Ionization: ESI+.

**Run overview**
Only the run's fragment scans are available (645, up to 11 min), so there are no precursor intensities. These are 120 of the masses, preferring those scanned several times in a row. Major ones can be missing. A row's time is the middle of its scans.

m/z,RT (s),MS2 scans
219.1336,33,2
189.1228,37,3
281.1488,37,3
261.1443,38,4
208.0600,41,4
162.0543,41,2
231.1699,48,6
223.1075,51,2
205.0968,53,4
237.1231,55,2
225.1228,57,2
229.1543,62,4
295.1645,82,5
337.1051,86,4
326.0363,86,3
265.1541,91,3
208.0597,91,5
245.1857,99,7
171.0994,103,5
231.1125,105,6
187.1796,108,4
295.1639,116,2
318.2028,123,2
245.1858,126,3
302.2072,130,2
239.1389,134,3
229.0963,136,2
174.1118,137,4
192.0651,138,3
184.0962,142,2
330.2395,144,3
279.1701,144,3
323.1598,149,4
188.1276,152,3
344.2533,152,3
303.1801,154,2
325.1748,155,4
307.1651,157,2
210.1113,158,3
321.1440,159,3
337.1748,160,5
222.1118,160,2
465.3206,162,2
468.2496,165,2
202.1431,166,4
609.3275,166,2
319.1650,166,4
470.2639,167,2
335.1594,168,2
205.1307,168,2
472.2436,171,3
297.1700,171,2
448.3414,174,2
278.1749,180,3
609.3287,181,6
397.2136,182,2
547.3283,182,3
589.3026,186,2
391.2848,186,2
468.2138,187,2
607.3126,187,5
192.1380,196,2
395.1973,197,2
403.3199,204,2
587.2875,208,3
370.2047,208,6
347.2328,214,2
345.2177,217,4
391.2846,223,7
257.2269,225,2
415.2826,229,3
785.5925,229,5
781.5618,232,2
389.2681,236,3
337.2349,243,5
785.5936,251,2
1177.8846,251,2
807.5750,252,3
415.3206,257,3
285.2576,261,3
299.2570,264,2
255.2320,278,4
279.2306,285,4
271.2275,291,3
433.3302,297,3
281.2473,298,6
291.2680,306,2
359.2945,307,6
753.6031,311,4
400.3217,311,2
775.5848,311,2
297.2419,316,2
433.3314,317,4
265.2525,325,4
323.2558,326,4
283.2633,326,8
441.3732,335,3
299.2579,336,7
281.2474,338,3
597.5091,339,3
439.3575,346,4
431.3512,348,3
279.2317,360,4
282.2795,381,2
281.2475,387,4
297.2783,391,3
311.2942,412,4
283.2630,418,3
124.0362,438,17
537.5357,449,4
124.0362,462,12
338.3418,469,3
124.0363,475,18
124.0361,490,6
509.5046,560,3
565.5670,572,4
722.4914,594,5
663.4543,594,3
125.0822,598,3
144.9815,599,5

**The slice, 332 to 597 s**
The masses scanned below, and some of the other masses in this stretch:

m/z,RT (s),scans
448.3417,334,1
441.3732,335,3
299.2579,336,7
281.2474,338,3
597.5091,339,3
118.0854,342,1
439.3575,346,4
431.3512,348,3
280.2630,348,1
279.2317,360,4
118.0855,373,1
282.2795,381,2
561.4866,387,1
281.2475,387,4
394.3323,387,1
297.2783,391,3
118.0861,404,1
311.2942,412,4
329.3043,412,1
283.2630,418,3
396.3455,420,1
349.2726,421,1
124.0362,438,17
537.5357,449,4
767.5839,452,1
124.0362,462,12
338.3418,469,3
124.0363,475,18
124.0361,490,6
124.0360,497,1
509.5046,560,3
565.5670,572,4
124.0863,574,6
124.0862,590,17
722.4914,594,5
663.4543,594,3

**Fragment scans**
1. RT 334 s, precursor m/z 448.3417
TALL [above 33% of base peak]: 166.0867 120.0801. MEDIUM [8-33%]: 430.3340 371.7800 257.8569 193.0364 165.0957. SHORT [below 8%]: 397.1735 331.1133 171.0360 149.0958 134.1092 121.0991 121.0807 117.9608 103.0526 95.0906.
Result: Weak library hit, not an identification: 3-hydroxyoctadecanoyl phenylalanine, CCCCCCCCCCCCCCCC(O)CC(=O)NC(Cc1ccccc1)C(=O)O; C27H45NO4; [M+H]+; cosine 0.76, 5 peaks. Ranked ion formulas (unconfirmed): C27H46NO4+ 0.90. Top candidate: [M+H]+ of C27H45NO4. Under C27H46NO4+: fragments: 166.0867 C9H12NO2+, 149.0958 C10H13O+, 120.0801 C8H10N+.

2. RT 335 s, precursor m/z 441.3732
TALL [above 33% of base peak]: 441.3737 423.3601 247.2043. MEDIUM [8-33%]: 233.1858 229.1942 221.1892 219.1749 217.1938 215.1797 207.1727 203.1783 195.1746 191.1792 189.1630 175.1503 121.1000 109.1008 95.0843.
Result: The ion is C30H49O2+. (p = 1.00).
Fragment ions: 441.3737 = C30H49O2+ (precursor) | 423.3601 = C30H47O+ (loss of H2O) | 247.2043 = C17H27O+ (loss of C13H22O) | 229.1942 = C17H25+ | 221.1892 = C15H25O+ | 219.1749 = C15H23O+ | 217.1938 = C16H25+ | 215.1797 = C16H23+ | 207.1727 = C14H23O+ | 203.1783 = C15H23+ | 195.1746 = C13H23O+ | 191.1792 = C14H23+ | 189.1630 = C14H21+ | 121.1000 = C9H13+ | 109.1008 = C8H13+ | 95.0843 = C7H11+
Ranked candidates: soyasapogenol B, CC1(C)CC(O)C2(C)CCC3(C)C(=CCC4C5(C)CCC(O)C(C)(CO)C5CCC43C)C2C1 as [M+H-H2O]+ 15% | allobetulone, CC1(C)CCC23CCC4(C)C(CCC5C6(C)CCC(=O)C(C)(C)C6CCC54C)C2C1OC3 as [M+H]+ 12% | Karounidiol, CC1(CO)CCC2(C)CCC3(C)C4=CCC5C(C)(CCC(O)C5(C)C)C4=CCC3(C)C2C1 as [M+H]+ 12% | 18beta-Olean-12-ene-3beta-23,28-triol, CC1(C)CCC2(CO)CCC3(C)C(=CCC4C5(C)CCC(O)C(C)(CO)C5CCC43C)C2C1 as [M+H-H2O]+ 5% | Mupinensisone, CC1(CO)CCC2(C)CCC3(C)C(=CCC4C5(C)CCC(=O)C(C)(C)C5CCC43C)C2C1 as [M+H]+ 4% | none of these 52%

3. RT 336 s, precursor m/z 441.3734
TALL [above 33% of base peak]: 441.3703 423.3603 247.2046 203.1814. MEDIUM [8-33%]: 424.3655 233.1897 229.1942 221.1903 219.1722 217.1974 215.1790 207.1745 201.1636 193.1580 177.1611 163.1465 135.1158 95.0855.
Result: The ion is C30H49O2+. (p = 1.00). Class: Prenol lipids.
Fragment ions: 441.3703 = C30H49O2+ (precursor) | 423.3603 = C30H47O+ (loss of H2O) | 247.2046 = C17H27O+ (loss of C13H22O) | 233.1897 = C16H25O+ | 229.1942 = C17H25+ | 221.1903 = C15H25O+ | 219.1722 = C15H23O+ | 215.1790 = C16H23+ | 207.1745 = C14H23O+ | 201.1636 = C15H21+ | 193.1580 = C13H21O+ | 163.1465 = C12H19+ | 135.1158 = C10H15+ | 95.0855 = C7H11+

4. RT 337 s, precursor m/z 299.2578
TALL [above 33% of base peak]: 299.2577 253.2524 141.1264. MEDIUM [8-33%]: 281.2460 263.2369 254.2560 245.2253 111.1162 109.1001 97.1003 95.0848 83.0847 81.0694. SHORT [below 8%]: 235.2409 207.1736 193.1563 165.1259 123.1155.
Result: The ion is C18H35O3+. (p = 1.00). Class: Fatty Acyls.
Fragment ions: 299.2577 = C18H35O3+ (precursor) | 281.2460 = C18H33O2+ (loss of H2O) | 263.2369 = C18H31O+ (loss of 2 H2O) | 253.2524 = C17H33O+ (loss of CH2O2) | 245.2253 = C18H29+ (loss of 3 H2O) | 235.2409 = C17H31+ (loss of CH2O2 + H2O) | 141.1264 = C9H17O+ (loss of C9H18O2) | 123.1155 = C9H15+ (loss of C9H20O3) | 111.1162 = C8H15+ (loss of C10H20O3) | 109.1001 = C8H13+ (loss of C10H22O3) | 97.1003 = C7H13+ | 95.0848 = C7H11+ | 83.0847 = C6H11+ | 81.0694 = C6H9+

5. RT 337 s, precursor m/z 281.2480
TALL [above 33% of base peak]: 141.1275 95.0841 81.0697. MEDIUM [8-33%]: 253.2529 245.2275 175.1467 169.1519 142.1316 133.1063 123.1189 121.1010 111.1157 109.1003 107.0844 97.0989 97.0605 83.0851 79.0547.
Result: The ion is C18H33O2+. (p = 1.00).
Fragment ions: 253.2529 = C17H33O+ (loss of CO) | 141.1275 = C9H17O+ (loss of C9H16O) | 121.1010 = C9H13+ (loss of C9H20O2) | 111.1157 = C8H15+ (loss of C10H18O2) | 109.1003 = C8H13+ (loss of C10H20O2) | 107.0844 = C8H11+ (loss of C10H22O2) | 95.0841 = C7H11+ (loss of C11H22O2) | 83.0851 = C6H11+ (loss of C12H22O2) | 81.0697 = C6H9+ | 79.0547 = C6H7+

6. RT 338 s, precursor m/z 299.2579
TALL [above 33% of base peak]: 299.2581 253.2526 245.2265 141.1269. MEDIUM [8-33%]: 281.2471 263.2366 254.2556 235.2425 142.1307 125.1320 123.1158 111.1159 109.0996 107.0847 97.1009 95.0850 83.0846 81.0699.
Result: The ion is C18H35O3+. (p = 1.00). Class: Fatty Acyls.
Fragment ions: 299.2581 = C18H35O3+ (precursor) | 281.2471 = C18H33O2+ (loss of H2O) | 263.2366 = C18H31O+ (loss of 2 H2O) | 253.2526 = C17H33O+ (loss of CH2O2) | 245.2265 = C18H29+ (loss of 3 H2O) | 235.2425 = C17H31+ (loss of CH2O2 + H2O) | 141.1269 = C9H17O+ (loss of C9H18O2) | 125.1320 = C9H17+ (loss of C9H18O3) | 123.1158 = C9H15+ (loss of C9H20O3) | 111.1159 = C8H15+ (loss of C10H20O3) | 107.0847 = C8H11+ | 97.1009 = C7H13+ | 95.0850 = C7H11+ | 83.0846 = C6H11+ | 81.0699 = C6H9+

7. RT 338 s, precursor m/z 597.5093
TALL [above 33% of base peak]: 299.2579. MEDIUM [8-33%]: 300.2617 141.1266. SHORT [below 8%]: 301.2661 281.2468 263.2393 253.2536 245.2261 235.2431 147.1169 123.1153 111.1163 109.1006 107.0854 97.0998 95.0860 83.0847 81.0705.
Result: The ion is C36H69O6+. (p = 1.00). Class: Fatty Acyls.
Fragment ions: 299.2579 = C18H35O3+ | 281.2468 = C18H33O2+ | 253.2536 = C17H33O+ | 245.2261 = C18H29+ | 141.1266 = C9H17O+ | 123.1153 = C9H15+ | 111.1163 = C8H15+ | 109.1006 = C8H13+ | 97.0998 = C7H13+ | 95.0860 = C7H11+ | 83.0847 = C6H11+ | 81.0705 = C6H9+

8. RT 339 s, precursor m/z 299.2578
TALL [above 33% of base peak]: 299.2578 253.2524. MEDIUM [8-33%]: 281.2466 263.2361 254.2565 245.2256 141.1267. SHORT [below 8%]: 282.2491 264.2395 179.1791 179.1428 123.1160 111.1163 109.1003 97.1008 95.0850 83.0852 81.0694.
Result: The ion is C18H35O3+. (p = 1.00). Class: Fatty Acyls.
Fragment ions: 299.2578 = C18H35O3+ (precursor) | 281.2466 = C18H33O2+ (loss of H2O) | 263.2361 = C18H31O+ (loss of 2 H2O) | 253.2524 = C17H33O+ (loss of CH2O2) | 245.2256 = C18H29+ (loss of 3 H2O) | 179.1791 = C13H23+ (loss of C5H12O3) | 141.1267 = C9H17O+ (loss of C9H18O2) | 123.1160 = C9H15+ (loss of C9H20O3) | 111.1163 = C8H15+ (loss of C10H20O3) | 109.1003 = C8H13+ (loss of C10H22O3) | 97.1008 = C7H13+ | 95.0850 = C7H11+ | 83.0852 = C6H11+ | 81.0694 = C6H9+

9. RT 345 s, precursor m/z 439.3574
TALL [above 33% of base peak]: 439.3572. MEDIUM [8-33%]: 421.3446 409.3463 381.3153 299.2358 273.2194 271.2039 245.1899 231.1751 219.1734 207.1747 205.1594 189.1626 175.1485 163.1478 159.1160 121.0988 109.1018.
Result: The ion is C30H47O2+. (p = 1.00).
Fragment ions: 439.3572 = C30H47O2+ (precursor) | 421.3446 = C30H45O+ (loss of H2O) | 409.3463 = C29H45O+ (loss of CH2O) | 381.3153 = C27H41O+ (loss of C3H6O) | 299.2358 = C21H31O+ (loss of C9H16O) | 273.2194 = C19H29O+ (loss of C11H18O) | 271.2039 = C19H27O+ (loss of C11H20O) | 245.1899 = C17H25O+ (loss of C13H22O) | 231.1751 = C16H23O+ | 219.1734 = C15H23O+ | 207.1747 = C14H23O+ | 205.1594 = C14H21O+ | 189.1626 = C14H21+ | 175.1485 = C13H19+ | 163.1478 = C12H19+ | 159.1160 = C12H15+ | 109.1018 = C8H13+

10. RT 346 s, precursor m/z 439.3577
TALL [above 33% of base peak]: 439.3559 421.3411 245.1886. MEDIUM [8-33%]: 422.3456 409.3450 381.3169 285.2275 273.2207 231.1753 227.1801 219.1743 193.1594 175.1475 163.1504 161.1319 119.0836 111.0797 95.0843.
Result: The ion is C30H47O2+. (p = 1.00).
Fragment ions: 439.3559 = C30H47O2+ (precursor) | 409.3450 = C29H45O+ (loss of CH2O) | 273.2207 = C19H29O+ (loss of C11H18O) | 245.1886 = C17H25O+ (loss of C13H22O) | 227.1801 = C17H23+ | 219.1743 = C15H23O+ | 193.1594 = C13H21O+ | 175.1475 = C13H19+ | 161.1319 = C12H17+ | 111.0797 = C7H11O+ | 95.0843 = C7H11+

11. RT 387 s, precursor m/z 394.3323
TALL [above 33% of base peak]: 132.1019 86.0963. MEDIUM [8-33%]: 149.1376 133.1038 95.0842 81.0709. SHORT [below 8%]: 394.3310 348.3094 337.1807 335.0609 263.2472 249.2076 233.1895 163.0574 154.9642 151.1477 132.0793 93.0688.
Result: Probably FA 18:2 amide of leucine, C24H43NO3, as [M+H]+. (p = 0.84).
Fragment ions: 394.3310 = C24H44NO3+ (precursor) | 233.1895 = C16H25O+ (loss of C8H19NO2) | 151.1477 = C11H19+ | 132.1019 = C6H14NO2+ | 132.0793 = C9H10N+ | 95.0842 = C7H11+ | 93.0688 = C7H9+ | 86.0963 = C5H12N+

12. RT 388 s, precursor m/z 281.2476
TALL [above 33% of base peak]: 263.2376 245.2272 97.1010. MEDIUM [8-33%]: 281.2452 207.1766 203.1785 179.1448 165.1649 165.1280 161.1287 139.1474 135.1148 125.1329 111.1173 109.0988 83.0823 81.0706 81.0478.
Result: The ion is C18H33O2+. (p = 1.00). Class: Fatty Acyls.
Fragment ions: 281.2452 = C18H33O2+ (precursor) | 263.2376 = C18H31O+ (loss of H2O) | 245.2272 = C18H29+ (loss of 2 H2O) | 203.1785 = C15H23+ | 165.1280 = C11H17O+ (loss of C7H16O) | 139.1474 = C10H19+ (loss of C8H14O2) | 125.1329 = C9H17+ (loss of C9H16O2) | 111.1173 = C8H15+ (loss of C10H18O2) | 97.1010 = C7H13+ (loss of C11H20O2) | 81.0706 = C6H9+

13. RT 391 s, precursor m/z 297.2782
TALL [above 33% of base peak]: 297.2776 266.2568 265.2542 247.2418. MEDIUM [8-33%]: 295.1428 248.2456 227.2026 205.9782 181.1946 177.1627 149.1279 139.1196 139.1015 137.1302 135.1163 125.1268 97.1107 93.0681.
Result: Likely formula C19H36O2 ([M+H]+, ion C19H37O2+).

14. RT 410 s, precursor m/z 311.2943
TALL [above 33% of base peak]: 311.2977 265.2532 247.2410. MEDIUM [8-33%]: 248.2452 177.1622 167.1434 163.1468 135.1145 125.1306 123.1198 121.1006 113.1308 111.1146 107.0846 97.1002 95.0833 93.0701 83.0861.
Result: Likely formula C20H38O2 ([M+H]+, ion C20H39O2+). (p = 0.94). Class: Fatty Acyls.
Fragment ions: 265.2532 = C18H33O+ (loss of C2H6O) | 247.2410 = C18H31+ | 167.1434 = C11H19O+ (loss of C9H20O) | 163.1468 = C12H19+ | 121.1006 = C9H13+ | 107.0846 = C8H11+ | 97.1002 = C7H13+ | 93.0701 = C7H9+ | 83.0861 = C6H11+

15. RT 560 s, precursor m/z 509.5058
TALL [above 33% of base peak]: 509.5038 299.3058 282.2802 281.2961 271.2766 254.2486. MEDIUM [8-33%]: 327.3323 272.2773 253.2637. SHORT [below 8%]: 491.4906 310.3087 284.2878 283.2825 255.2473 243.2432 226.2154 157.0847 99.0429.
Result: Likely formula C32H64N2O2 ([M+H]+, ion C32H65N2O2+). (p = 0.91). Class: Fatty Acyls.
Fragment ions: 509.5038 = C32H65N2O2+ (precursor) | 491.4906 = C32H63N2O+ (loss of H2O) | 310.3087 = C20H40NO+ (loss of C12H25NO) | 299.3058 = C18H39N2O+ | 282.2802 = C18H36NO+ | 281.2961 = C18H37N2+ | 254.2486 = C16H32NO+ | 253.2637 = C16H33N2+ | 243.2432 = C14H31N2O+ | 226.2154 = C14H28NO+ | 99.0429 = C5H7O2+
Ranked candidates for C32H64N2O2 [M+H]+: N-[2-(tetradecanoylamino)ethyl]hexadecanamide, CCCCCCCCCCCCCCCC(=O)NCCNC(=O)CCCCCCCCCCCCC 50% | none of these 50%

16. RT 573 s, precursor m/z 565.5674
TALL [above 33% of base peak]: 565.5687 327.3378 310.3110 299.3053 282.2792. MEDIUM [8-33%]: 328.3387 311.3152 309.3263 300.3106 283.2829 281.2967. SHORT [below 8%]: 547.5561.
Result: Likely N-[2-(hexadecanoylamino)ethyl]octadecanamide, CCCCCCCCCCCCCCCCCC(=O)NCCNC(=O)CCCCCCCCCCCCCCC or a close isomer (C36H72N2O2, [M+H]+). (p = 0.73). Class: Fatty Acyls.
Fragment ions: 565.5687 = C36H73N2O2+ (precursor) | 327.3378 = C20H43N2O+ | 310.3110 = C20H40NO+ | 309.3263 = C20H41N2+ | 299.3053 = C18H39N2O+ | 282.2792 = C18H36NO+

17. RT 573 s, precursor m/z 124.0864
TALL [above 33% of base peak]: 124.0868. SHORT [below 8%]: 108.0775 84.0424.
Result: Tentative composition C6H10N3+. This scan alone may not settle the call.

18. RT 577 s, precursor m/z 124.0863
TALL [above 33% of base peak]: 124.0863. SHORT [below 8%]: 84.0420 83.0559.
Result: The ion is C6H10N3+. This scan alone may not settle the call.

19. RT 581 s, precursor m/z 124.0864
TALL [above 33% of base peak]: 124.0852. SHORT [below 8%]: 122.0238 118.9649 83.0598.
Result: Tentative composition C6H10N3+. (p = 0.84).
Fragment ions: 124.0852 = C6H10N3+ (precursor) | 83.0598 = C4H7N2+ (loss of C2H3N)

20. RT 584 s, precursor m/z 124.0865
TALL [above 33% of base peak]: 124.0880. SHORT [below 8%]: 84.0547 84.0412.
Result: Likely formula C6H9N3 ([M+H]+, ion C6H10N3+). This scan alone may not settle the call. (p = 0.80).
Fragment ions: 124.0880 = C6H10N3+ (precursor) | 84.0547 = C3H6N3+ (loss of C3H4)

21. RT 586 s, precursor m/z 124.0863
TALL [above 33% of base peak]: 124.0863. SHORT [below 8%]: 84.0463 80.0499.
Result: Likely formula C6H9N3 ([M+H]+, ion C6H10N3+). This scan alone may not settle the call. (p = 0.77).
Fragment ions: 124.0863 = C6H10N3+ (precursor) | 80.0499 = C5H6N+ (loss of CH4N2)
Ranked candidates for C6H9N3 [M+H]+: benzene-1,3,5-triamine, Nc1cc(N)cc(N)c1 18% | benzene-1,2,4-triamine, Nc1ccc(N)c(N)c1 3% | none of these 79%

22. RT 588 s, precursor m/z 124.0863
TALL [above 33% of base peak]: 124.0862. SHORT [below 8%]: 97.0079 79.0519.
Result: Tentative composition C6H10N3+. This scan alone may not settle the call.

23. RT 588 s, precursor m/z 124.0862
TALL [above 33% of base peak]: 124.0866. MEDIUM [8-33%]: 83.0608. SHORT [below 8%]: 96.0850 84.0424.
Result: Tentative composition C6H10N3+. (p = 0.64).
Fragment ions: 124.0866 = C6H10N3+ (precursor) | 83.0608 = C4H7N2+ (loss of C2H3N)

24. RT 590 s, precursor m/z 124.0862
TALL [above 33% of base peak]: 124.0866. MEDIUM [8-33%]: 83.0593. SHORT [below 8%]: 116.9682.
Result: The ion is C6H10N3+. This scan alone may not settle the call. (p = 0.94).
Fragment ions: 124.0866 = C6H10N3+ (precursor) | 83.0593 = C4H7N2+ (loss of C2H3N)

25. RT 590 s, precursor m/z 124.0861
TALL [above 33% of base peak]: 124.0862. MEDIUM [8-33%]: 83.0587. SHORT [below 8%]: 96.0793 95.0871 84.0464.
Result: Tentative composition C6H10N3+. This scan alone may not settle the call.

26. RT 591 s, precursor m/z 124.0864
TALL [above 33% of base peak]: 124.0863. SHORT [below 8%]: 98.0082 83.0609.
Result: Tentative composition C6H10N3+. This scan alone may not settle the call. (p = 0.86).
Fragment ions: 124.0863 = C6H10N3+ (precursor) | 83.0609 = C4H7N2+ (loss of C2H3N)

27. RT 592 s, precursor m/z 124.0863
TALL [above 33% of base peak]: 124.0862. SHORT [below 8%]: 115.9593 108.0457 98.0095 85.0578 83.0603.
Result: Tentative composition C6H10N3+. This scan alone may not settle the call.

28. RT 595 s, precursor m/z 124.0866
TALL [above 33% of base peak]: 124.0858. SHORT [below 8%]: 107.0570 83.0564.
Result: The ion is C6H10N3+. This scan alone may not settle the call.

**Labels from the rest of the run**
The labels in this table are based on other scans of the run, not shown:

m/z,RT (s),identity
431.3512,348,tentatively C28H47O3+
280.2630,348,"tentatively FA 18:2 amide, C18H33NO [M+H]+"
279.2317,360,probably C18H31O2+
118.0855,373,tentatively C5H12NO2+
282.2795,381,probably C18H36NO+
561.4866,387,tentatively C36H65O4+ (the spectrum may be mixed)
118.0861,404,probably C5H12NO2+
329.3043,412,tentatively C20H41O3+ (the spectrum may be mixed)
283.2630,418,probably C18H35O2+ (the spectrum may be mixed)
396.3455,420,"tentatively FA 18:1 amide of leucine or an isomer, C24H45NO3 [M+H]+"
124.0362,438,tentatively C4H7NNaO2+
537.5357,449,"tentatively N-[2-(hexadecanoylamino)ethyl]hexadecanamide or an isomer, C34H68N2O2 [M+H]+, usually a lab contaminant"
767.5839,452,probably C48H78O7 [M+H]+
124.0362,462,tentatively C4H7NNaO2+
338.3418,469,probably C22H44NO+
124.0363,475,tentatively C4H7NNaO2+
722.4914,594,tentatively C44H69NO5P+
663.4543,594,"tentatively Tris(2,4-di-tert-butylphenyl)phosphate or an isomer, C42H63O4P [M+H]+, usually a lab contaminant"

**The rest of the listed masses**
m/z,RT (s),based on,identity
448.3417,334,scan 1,no label
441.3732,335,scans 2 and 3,C30H49O2+
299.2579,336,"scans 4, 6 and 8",C18H35O3+
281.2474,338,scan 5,C18H33O2+
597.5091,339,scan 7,C36H69O6+
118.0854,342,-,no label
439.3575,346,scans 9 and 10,C30H47O2+
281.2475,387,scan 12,C18H33O2+
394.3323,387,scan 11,"likely FA 18:2 amide of leucine, C24H43NO3 [M+H]+"
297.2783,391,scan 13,probably C19H36O2 [M+H]+
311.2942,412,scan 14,probably C20H38O2 [M+H]+
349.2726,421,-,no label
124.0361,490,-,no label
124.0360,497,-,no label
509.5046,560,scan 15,probably C32H64N2O2 [M+H]+
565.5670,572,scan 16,"likely N-[2-(hexadecanoylamino)ethyl]octadecanamide or an isomer, C36H72N2O2 [M+H]+, usually a lab contaminant"
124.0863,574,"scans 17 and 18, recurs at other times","tentatively C6H10N3+ (perhaps background, or a peak's tail)"
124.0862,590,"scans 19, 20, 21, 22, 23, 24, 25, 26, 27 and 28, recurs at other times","probably C6H9N3 [M+H]+ (perhaps background, or a peak's tail)"